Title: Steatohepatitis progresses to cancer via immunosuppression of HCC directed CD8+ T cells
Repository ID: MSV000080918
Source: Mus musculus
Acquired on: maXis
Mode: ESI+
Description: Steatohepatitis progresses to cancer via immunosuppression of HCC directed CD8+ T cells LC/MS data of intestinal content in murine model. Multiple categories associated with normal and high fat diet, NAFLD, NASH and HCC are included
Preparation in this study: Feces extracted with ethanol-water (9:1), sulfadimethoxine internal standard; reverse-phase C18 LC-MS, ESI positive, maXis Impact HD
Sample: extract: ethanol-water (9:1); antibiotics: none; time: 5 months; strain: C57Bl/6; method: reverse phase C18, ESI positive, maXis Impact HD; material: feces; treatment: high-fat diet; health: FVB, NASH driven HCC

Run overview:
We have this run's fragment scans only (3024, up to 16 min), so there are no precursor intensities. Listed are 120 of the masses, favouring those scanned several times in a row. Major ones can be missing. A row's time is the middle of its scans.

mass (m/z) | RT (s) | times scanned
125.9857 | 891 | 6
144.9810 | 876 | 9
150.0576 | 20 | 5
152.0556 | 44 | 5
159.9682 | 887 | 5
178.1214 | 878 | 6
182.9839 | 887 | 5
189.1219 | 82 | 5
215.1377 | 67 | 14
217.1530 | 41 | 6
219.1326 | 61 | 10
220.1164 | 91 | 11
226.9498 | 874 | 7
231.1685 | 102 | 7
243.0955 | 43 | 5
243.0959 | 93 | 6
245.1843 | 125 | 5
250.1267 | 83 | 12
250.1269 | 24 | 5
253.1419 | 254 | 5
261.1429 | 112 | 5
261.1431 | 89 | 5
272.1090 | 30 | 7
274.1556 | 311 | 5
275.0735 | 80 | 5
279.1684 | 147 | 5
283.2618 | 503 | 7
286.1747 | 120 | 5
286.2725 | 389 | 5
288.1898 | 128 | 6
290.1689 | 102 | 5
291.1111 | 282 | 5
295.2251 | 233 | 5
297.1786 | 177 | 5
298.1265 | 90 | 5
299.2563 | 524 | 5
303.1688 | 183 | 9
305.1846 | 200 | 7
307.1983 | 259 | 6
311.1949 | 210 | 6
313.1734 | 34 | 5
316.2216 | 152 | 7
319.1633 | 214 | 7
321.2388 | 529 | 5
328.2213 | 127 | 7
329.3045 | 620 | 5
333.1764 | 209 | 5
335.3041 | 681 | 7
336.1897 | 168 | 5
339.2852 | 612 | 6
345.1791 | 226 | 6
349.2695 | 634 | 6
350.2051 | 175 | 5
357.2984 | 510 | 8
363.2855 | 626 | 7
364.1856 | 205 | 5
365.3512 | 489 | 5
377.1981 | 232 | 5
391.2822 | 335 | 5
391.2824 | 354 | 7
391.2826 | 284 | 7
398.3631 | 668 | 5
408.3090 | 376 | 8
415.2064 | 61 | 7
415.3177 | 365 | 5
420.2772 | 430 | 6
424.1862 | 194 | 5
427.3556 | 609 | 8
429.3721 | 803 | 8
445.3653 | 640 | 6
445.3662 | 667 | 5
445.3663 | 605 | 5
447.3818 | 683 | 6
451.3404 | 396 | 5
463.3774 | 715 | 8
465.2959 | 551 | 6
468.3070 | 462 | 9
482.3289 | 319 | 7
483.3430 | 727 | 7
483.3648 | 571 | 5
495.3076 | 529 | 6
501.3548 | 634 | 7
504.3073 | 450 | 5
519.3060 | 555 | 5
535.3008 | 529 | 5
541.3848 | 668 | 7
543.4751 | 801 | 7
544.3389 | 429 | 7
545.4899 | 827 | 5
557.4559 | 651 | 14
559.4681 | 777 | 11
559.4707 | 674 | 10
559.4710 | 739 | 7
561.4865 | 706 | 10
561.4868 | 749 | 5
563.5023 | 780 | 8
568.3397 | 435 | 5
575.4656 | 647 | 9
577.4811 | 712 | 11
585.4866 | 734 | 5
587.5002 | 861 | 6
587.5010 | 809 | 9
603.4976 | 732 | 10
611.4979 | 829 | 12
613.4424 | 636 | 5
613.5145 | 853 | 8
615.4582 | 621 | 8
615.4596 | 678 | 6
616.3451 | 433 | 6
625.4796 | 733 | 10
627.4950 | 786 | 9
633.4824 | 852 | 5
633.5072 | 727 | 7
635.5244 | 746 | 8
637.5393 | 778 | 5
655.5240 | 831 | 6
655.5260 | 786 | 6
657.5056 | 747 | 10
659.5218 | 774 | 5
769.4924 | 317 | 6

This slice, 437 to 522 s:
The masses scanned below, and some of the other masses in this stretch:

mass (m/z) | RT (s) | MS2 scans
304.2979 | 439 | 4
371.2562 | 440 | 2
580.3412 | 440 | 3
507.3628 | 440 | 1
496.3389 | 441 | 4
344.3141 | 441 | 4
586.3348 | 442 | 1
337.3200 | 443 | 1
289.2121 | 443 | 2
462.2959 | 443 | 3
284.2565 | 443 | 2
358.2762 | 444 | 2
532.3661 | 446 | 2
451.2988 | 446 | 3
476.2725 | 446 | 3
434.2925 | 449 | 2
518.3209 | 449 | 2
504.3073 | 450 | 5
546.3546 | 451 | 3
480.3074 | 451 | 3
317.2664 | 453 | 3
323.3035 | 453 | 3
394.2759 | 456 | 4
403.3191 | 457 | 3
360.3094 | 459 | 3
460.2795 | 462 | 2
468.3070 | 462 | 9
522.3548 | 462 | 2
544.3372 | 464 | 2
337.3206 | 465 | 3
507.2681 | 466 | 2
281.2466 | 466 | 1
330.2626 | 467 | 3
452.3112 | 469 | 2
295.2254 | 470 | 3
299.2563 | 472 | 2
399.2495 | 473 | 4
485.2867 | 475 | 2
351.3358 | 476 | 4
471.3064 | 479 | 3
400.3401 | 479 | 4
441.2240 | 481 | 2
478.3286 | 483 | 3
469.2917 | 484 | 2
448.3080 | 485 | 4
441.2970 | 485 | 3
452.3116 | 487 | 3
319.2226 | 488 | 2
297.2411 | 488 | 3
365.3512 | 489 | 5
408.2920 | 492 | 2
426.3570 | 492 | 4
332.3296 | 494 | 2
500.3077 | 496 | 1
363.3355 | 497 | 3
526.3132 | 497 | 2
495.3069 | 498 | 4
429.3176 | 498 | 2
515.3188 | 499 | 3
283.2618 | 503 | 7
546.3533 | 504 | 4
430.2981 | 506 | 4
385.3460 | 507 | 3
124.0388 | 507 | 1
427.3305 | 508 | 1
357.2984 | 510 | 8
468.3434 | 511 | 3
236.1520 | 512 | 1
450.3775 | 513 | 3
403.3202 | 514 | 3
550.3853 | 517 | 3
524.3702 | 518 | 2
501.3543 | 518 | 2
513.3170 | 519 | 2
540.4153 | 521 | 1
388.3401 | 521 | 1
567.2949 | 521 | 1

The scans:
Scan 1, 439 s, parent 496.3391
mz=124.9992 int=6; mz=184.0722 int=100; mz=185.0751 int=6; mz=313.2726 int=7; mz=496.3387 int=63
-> The ion is C24H51NO7P+. (p = 0.99). Likely class: Glycerophospholipids.
Peaks: m/z 496.3387 C24H51NO7P+ precursor | m/z 313.2726 C19H37O3+ | m/z 184.0722 C5H15NO4P+ | m/z 124.9992 C2H6O4P+

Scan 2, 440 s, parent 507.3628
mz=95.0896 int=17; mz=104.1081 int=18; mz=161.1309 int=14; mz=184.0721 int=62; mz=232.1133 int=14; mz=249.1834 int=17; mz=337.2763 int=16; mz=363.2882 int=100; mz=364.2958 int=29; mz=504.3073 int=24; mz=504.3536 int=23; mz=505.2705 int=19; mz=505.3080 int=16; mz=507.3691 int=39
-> Unknown.

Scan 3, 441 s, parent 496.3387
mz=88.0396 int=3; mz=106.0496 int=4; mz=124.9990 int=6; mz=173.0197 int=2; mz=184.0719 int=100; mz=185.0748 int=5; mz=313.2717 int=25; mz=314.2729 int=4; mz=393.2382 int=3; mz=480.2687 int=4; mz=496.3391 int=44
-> The ion is C24H51NO7P+. (p = 1.00). Likely class: Glycerophospholipids.
Peaks: m/z 496.3391 C24H51NO7P+ precursor | m/z 313.2717 C19H37O3+ | m/z 184.0719 C5H15NO4P+ | m/z 124.9990 C2H6O4P+

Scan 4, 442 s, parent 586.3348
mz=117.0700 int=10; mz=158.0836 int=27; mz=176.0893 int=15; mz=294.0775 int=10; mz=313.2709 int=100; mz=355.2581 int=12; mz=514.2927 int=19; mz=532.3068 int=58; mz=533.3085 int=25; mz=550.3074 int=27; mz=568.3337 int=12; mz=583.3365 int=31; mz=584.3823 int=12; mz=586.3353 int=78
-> C26H53NO11P+; most likely C26H52NO11P as [M+H]+. No structure assigned. A better scan would help confirm this. (p = 0.74).
Peaks: m/z 586.3353 C26H53NO11P+ precursor | m/z 550.3074 C26H49NO9P+ | m/z 514.2927 C26H45NO7P+ | m/z 355.2581 C17H40O5P+ | m/z 313.2709 C19H37O3+ | m/z 117.0700 C9H9+

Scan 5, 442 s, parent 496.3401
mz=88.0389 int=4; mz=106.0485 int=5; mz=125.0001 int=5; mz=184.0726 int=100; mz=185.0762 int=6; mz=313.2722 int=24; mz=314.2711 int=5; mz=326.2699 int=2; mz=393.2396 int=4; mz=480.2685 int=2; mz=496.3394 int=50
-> The ion is C24H51NO7P+. (p = 1.00). Likely class: Glycerophospholipids.
Peaks: m/z 496.3394 C24H51NO7P+ precursor | m/z 313.2722 C19H37O3+ | m/z 184.0726 C5H15NO4P+ | m/z 125.0001 C2H6O4P+ | m/z 106.0485 C3H8NO3+

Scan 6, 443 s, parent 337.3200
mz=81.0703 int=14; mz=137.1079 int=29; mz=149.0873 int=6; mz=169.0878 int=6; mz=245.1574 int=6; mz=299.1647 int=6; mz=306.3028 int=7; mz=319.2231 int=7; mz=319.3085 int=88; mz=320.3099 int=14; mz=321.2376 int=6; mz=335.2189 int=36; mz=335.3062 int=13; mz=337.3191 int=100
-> Best ion formula, uncertain: C21H41N2O+. (p = 0.83).
Peaks: m/z 337.3191 C21H41N2O+ precursor | m/z 319.3085 C21H39N2+ | m/z 137.1079 C8H13N2+ | m/z 81.0703 C6H9+

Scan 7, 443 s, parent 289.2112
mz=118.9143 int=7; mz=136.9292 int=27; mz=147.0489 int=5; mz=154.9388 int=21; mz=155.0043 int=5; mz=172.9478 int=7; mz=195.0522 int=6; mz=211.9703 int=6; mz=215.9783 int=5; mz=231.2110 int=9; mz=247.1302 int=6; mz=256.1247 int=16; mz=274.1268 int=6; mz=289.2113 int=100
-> The ion is C17H30NaO2+. Another ion of the same compound would help confirm this.

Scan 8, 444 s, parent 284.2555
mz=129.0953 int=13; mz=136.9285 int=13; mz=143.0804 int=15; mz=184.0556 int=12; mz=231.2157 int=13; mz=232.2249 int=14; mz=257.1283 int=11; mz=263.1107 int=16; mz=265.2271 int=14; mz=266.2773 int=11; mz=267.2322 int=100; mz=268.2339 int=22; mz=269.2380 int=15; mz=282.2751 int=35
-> The ion is C17H34NO2+. A better scan would help confirm this. Some main peaks are unassigned, so the spectrum may be mixed.

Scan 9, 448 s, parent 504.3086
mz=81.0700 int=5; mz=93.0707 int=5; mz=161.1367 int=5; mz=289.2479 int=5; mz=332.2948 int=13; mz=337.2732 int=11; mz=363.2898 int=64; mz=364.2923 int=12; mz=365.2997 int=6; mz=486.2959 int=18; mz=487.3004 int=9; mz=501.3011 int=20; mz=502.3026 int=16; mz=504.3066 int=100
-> Fragments are those of a lysophosphatidylethanolamine. Mass fits LPE 20:3, C25H46NO7P, as [M+H]+. The chain is known only by its carbons and double bonds.
Peaks: m/z 486.2959 C25H45NO6P+ | m/z 363.2898 C23H39O3+ | m/z 337.2732 C21H37O3+ | m/z 332.2948 C22H38NO+ | m/z 93.0707 C7H9+ | m/z 81.0700 C6H9+

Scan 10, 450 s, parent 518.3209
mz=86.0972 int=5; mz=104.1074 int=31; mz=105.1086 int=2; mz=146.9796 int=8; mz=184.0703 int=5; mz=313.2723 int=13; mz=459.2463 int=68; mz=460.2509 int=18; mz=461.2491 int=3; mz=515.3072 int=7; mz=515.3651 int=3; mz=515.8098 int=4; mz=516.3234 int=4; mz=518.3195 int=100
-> [M+Na]+ of C24H50NO7P. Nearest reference: LPC 16:0; the fit is partial. Belongs to lysophosphatidylcholine.
Peaks: m/z 518.3195 C24H50NNaO7P+ precursor | m/z 459.2463 C21H41NaO7P+ | m/z 313.2723 C19H37O3+ | m/z 104.1074 C5H14NO+ | m/z 86.0972 C5H12N+

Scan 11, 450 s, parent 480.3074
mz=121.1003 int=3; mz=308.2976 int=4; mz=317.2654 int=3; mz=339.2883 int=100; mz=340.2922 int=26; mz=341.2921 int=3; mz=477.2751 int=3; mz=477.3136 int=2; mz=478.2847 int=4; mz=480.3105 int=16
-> LPE 18:1, C23H46NO7P, [M+H]+; lysophosphatidylethanolamine by its class-specific fragments.
Peaks: m/z 480.3105 C23H47NO7P+ precursor | m/z 339.2883 C21H39O3+

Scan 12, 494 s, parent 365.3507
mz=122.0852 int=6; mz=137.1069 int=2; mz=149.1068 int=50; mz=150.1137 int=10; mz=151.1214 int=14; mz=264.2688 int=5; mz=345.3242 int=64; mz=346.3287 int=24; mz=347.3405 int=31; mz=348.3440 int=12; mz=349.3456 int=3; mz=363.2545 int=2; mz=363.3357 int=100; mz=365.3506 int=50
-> C23H45N2O+; most likely C23H44N2O as [M+H]+. No structure assigned.

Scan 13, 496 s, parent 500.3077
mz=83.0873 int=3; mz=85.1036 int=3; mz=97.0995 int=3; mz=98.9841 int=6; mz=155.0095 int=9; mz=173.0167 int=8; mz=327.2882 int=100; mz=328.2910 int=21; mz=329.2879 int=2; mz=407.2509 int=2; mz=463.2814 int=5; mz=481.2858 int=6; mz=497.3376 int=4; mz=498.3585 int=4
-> Best ion formula, uncertain: C23H48O9P+. What was isolated is the M+1 isotope of that ion. (p = 0.66)

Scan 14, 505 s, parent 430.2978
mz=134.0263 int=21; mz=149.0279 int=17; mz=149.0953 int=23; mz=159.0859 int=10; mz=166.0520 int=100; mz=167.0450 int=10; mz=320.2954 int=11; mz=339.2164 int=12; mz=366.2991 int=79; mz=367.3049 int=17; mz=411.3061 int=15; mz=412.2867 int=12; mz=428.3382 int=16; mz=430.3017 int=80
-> Mass differences fit H2O to 412.2867.

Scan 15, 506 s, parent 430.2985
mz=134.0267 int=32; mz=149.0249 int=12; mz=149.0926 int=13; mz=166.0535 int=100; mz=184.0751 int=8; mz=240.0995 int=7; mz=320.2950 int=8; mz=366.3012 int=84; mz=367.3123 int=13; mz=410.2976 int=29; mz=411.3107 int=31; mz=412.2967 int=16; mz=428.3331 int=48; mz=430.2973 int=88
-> C23H44NO4S+; most likely C23H43NO4S as [M+H]+. No structure assigned. (p = 0.91). Likely class: Carboxylic acids and derivatives. A better scan would help confirm this.
Peaks: m/z 430.2973 C23H44NO4S+ precursor | m/z 366.3012 C22H40NO3+ | m/z 320.2950 C21H38NO+ | m/z 166.0535 C5H12NO3S+ | m/z 149.0249 C5H9O3S+ | m/z 134.0267 C4H8NO2S+

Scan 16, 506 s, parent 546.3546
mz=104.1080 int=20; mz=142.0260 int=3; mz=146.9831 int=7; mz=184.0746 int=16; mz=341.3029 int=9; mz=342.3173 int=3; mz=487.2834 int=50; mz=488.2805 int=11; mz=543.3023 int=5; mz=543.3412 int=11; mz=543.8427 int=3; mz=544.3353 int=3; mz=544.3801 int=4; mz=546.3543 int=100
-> The ion is C26H54NNaO7P+.

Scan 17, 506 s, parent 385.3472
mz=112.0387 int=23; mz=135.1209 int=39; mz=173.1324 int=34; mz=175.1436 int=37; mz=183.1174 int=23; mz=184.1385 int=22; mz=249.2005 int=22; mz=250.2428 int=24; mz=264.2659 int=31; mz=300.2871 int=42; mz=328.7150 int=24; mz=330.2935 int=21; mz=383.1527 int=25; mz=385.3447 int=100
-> The ion is C27H45O+. A better scan would help confirm this. Some main peaks are unassigned, so the spectrum may be mixed.

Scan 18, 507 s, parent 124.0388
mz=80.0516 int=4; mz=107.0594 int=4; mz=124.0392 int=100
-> The ion is C6H6NO2+. A better scan would help confirm this.

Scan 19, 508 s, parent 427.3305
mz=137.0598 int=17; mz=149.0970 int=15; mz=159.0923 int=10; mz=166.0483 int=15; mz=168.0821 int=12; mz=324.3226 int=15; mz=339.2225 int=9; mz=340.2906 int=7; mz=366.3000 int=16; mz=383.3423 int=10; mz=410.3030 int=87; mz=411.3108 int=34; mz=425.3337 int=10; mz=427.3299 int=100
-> Best ion formula, uncertain: C27H43N2O2+. (p = 0.87).
Peaks: m/z 427.3299 C27H43N2O2+ precursor | m/z 410.3030 C27H40NO2+ | m/z 383.3423 C26H43N2+ | m/z 159.0923 C10H11N2+ | m/z 137.0598 C8H9O2+

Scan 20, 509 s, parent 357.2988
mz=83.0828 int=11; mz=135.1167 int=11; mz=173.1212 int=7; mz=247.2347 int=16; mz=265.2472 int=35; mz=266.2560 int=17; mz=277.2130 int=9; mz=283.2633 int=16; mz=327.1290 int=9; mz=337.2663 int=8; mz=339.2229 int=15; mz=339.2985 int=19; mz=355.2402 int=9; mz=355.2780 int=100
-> Best ion formula, uncertain: C21H41O4+. Some main peaks are unassigned, so the spectrum may be mixed.

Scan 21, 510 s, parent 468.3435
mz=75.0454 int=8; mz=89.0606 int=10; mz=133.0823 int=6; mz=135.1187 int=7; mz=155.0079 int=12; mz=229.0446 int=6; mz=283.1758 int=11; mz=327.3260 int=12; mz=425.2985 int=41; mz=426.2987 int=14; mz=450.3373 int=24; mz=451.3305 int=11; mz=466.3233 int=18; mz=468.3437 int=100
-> The ion is C23H51NO6P+. A better scan would help confirm this.

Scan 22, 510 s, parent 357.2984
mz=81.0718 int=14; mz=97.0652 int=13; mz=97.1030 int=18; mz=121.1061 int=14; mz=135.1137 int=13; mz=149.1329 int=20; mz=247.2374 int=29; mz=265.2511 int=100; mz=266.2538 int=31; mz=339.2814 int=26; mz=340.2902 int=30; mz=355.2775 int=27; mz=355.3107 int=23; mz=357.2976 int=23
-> The ion is C21H41O4+. Some main peaks are unassigned, so the spectrum may be mixed.

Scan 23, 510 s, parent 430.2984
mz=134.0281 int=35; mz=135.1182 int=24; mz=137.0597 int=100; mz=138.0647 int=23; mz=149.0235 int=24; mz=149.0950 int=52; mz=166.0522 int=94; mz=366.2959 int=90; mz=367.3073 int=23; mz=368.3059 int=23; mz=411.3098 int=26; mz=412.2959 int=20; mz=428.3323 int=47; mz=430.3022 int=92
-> No annotation.

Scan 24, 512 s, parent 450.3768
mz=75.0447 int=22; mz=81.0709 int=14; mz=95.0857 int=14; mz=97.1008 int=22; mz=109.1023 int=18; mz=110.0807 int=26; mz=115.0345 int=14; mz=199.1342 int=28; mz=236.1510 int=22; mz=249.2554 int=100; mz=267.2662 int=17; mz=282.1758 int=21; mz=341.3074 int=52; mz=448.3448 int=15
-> By mass alone: 97.1008 C7H13+, 95.0857 C7H11+, 81.0709 C6H9+, 75.0447 C3H7O2+.

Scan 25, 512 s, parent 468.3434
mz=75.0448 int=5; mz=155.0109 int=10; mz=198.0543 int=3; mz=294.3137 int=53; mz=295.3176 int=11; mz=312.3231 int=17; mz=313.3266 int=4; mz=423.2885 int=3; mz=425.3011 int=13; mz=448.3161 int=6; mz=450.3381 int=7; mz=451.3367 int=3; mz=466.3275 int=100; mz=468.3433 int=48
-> The ion is C23H51NO6P+.

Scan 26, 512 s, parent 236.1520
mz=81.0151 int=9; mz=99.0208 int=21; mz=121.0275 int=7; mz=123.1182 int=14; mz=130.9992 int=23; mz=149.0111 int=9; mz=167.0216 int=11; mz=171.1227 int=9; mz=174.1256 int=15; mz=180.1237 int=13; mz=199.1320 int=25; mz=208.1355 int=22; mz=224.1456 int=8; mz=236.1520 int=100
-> No confident match or formula.

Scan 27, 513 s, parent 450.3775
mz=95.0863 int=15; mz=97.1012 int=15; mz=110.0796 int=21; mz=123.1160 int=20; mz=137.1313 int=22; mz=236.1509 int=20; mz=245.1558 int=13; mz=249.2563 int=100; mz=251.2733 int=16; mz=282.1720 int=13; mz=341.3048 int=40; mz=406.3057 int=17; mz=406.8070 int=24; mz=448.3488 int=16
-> By mass alone: 97.1012 C7H13+, 95.0863 C7H11+.

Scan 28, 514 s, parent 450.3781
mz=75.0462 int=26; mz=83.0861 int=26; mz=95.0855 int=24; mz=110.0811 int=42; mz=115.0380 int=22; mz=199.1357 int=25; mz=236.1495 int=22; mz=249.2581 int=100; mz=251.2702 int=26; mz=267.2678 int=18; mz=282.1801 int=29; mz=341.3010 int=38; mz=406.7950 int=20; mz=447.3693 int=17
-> By mass alone: 95.0855 C7H11+, 83.0861 C6H11+.

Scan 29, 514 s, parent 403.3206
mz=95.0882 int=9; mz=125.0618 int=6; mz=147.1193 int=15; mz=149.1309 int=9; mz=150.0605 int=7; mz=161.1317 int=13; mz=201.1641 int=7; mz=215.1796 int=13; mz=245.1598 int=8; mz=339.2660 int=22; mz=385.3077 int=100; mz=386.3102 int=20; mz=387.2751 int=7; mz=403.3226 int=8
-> [M+H-H2O]+ of C26H44O4; a weak lead is CCOC(=O)CCC(C)C1CCC2C3CC(O)C4CC(O)CCC4(C)C3CCC12C or something close to it. (p = 0.52). Likely class: Steroids and steroid derivatives.
Peaks: m/z 403.3226 C26H43O3+ precursor | m/z 385.3077 C26H41O2+ | m/z 339.2660 C24H35O+ | m/z 215.1796 C16H23+ | m/z 201.1641 C15H21+ | m/z 161.1317 C12H17+ | m/z 149.1309 C11H17+
Candidates, with the chance of each: CCOC(=O)CCC(C)C1CCC2C3CC(O)C4CC(O)CCC4(C)C3CCC12C as [M+H-H2O]+: 0.23 | CCOC(=O)CCC(C)C1CCC2C3CC=C4CC(O)CCC4(C)C3CCC12C as [M+H]+: 0.16 | CCOC(=O)CCC(C)C1CCC2C3C(O)CC4CC(O)CCC4(C)C3CCC12C as [M+H-H2O]+: 0.12 | CCOC(=O)CCC(C)C1CCC2C3CCC4CC(O)CCC4(C)C3CC(O)C12C as [M+H-H2O]+: 0.06 | none of these: 0.43

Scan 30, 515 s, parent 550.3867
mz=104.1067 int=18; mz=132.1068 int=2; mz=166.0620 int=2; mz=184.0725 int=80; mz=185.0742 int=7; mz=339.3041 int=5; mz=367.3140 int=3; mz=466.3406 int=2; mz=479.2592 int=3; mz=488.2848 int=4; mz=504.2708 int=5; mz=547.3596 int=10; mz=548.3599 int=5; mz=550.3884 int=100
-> Fragments are those of a lysophosphatidylcholine. Mass fits LPC 20:1, C28H56NO7P, as [M+H]+.
Peaks: m/z 550.3884 C28H57NO7P+ precursor | m/z 339.3041 C25H39+ | m/z 184.0725 C5H15NO4P+ | m/z 104.1067 C5H14NO+

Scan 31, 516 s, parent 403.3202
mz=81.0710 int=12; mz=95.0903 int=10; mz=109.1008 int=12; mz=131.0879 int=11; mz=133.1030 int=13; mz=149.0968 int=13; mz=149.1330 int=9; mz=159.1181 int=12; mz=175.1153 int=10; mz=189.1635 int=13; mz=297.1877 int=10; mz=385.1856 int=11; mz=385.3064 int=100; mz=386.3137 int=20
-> The ion is C26H43O3+. (p = 0.95).
Peaks: m/z 385.3064 C26H41O2+ | m/z 189.1635 C14H21+ | m/z 149.1330 C11H17+ | m/z 149.0968 C10H13O+ | m/z 109.1008 C8H13+

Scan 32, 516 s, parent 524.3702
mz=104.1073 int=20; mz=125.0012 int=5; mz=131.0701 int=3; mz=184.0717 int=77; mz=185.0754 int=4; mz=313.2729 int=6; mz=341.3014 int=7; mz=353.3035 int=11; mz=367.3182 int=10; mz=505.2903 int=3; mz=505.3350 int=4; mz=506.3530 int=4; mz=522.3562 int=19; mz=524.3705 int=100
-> LPC 18:0, C26H54NO7P, [M+H]+; lysophosphatidylcholine by its class-specific fragments.
Peaks: m/z 524.3705 C26H55NO7P+ precursor | m/z 367.3182 C23H43O3+ | m/z 353.3035 C22H41O3+ | m/z 341.3014 C21H41O3+ | m/z 313.2729 C19H37O3+ | m/z 184.0717 C5H15NO4P+ | m/z 131.0701 C6H11O3+ | m/z 104.1073 C5H14NO+

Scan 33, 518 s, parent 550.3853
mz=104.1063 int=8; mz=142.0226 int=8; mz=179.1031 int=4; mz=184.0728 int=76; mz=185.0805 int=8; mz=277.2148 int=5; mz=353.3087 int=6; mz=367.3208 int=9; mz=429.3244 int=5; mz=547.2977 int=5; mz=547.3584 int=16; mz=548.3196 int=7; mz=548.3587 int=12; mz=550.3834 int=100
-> Level 3: LPC 20:1 | C28H56NO7P | [M+H]+.
Peaks: m/z 550.3834 C28H57NO7P+ precursor | m/z 367.3208 C23H43O3+ | m/z 277.2148 C18H29O2+ | m/z 185.0805 C9H13O4+ | m/z 184.0728 C5H15NO4P+ | m/z 104.1063 C5H14NO+

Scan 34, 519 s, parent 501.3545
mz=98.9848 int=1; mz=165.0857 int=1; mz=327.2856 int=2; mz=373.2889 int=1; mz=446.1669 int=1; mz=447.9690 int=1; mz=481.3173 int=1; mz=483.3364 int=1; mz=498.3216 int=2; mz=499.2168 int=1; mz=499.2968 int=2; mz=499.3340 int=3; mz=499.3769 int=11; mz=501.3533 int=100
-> The ion is C29H50NaO5+. Another ion of the same compound would help confirm this.

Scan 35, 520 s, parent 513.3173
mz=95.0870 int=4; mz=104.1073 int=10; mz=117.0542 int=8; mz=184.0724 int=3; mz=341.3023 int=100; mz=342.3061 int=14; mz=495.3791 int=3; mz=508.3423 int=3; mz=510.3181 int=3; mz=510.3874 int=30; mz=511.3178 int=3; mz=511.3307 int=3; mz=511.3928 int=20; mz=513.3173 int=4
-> Probably LPG 18:0, C24H49O9P, as [M+H]+. (p = 0.77).
Peaks: m/z 513.3173 C24H50O9P+ precursor | m/z 341.3023 C21H41O3+ | m/z 117.0542 C5H9O3+

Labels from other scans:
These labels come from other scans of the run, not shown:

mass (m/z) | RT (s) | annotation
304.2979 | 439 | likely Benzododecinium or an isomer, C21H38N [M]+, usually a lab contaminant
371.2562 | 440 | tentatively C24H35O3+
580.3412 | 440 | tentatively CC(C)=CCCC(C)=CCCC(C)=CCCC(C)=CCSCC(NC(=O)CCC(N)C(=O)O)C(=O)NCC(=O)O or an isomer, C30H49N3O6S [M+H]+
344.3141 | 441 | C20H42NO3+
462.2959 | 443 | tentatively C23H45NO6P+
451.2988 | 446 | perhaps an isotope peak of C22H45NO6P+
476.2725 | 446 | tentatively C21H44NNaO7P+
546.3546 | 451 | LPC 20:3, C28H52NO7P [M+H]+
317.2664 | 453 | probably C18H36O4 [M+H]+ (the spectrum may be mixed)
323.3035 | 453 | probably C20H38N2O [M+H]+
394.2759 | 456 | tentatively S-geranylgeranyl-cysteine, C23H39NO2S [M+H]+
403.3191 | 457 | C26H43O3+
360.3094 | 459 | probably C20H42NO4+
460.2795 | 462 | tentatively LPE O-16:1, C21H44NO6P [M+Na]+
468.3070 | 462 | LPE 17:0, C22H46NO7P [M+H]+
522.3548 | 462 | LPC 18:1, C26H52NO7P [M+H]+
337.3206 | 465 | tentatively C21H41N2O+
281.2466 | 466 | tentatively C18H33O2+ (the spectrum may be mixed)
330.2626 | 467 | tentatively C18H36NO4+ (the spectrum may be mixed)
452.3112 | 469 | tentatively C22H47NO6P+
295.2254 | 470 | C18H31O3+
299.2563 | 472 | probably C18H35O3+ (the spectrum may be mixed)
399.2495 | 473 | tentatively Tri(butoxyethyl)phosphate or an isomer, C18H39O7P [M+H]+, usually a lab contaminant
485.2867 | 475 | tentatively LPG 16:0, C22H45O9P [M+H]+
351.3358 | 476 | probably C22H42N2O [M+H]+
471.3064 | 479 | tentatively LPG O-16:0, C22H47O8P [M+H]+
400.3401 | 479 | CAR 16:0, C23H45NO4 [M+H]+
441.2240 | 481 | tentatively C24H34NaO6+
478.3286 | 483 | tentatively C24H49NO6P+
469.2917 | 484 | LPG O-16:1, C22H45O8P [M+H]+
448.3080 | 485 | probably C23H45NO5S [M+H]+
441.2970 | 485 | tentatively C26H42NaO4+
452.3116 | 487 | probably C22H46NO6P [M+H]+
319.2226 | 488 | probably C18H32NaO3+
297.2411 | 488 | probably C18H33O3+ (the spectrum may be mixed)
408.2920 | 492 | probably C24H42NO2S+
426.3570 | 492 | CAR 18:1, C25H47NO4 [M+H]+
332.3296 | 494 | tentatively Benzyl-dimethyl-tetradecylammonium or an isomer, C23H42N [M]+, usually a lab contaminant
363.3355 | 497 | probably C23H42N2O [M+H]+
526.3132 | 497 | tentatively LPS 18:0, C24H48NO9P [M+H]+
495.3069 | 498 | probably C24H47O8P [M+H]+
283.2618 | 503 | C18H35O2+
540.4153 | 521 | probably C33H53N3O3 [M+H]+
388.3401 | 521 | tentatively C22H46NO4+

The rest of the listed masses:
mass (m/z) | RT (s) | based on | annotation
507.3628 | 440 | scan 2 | unknown
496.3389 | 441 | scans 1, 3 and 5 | C24H51NO7P+
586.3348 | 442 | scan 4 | probably C26H52NO11P [M+H]+
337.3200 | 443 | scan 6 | tentatively C21H41N2O+
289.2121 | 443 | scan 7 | probably C17H30NaO2+
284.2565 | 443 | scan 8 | probably C17H34NO2+ (the spectrum may be mixed)
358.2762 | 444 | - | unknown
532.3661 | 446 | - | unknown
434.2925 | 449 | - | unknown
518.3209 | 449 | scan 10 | tentatively LPC 16:0 or an isomer, C24H50NO7P [M+Na]+
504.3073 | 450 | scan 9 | LPE 20:3, C25H46NO7P [M+H]+
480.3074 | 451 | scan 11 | LPE 18:1, C23H46NO7P [M+H]+
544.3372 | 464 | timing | probably [M+Na]+ of the molecule that gives 522.3548 (LPC 18:1)
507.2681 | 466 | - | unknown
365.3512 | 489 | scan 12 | probably C23H44N2O [M+H]+
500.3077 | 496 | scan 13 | perhaps an isotope peak of C23H48O9P+
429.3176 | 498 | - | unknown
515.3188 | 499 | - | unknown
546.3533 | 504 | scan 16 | probably C26H54NNaO7P+
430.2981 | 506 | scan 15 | probably C23H43NO4S [M+H]+
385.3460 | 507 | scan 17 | probably C27H45O+ (the spectrum may be mixed)
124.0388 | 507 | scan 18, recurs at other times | probably C6H6NO2+ (perhaps background, or a peak's tail)
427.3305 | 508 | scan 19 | tentatively C27H43N2O2+
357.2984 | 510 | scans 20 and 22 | tentatively C21H41O4+ (the spectrum may be mixed)
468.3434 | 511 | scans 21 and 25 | probably C23H51NO6P+
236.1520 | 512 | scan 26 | unknown
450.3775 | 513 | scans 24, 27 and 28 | unknown
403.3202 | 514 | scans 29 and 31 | tentatively CCOC(=O)CCC(C)C1CCC2C3CC(O)C4CC(O)CCC4(C)C3CCC12C or an isomer, C26H44O4 [M+H-H2O]+
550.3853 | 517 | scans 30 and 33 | LPC 20:1, C28H56NO7P [M+H]+
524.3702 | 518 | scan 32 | LPC 18:0, C26H54NO7P [M+H]+
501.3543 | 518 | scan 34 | probably C29H50NaO5+
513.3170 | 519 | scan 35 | likely LPG 18:0, C24H49O9P [M+H]+
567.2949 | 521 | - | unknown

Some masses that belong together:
- At 462 s, 2 masses probably come from one molecule, LPC 18:1 (C26H52NO7P): 522.3548 [M+H]+ and 544.3372 [M+Na]+.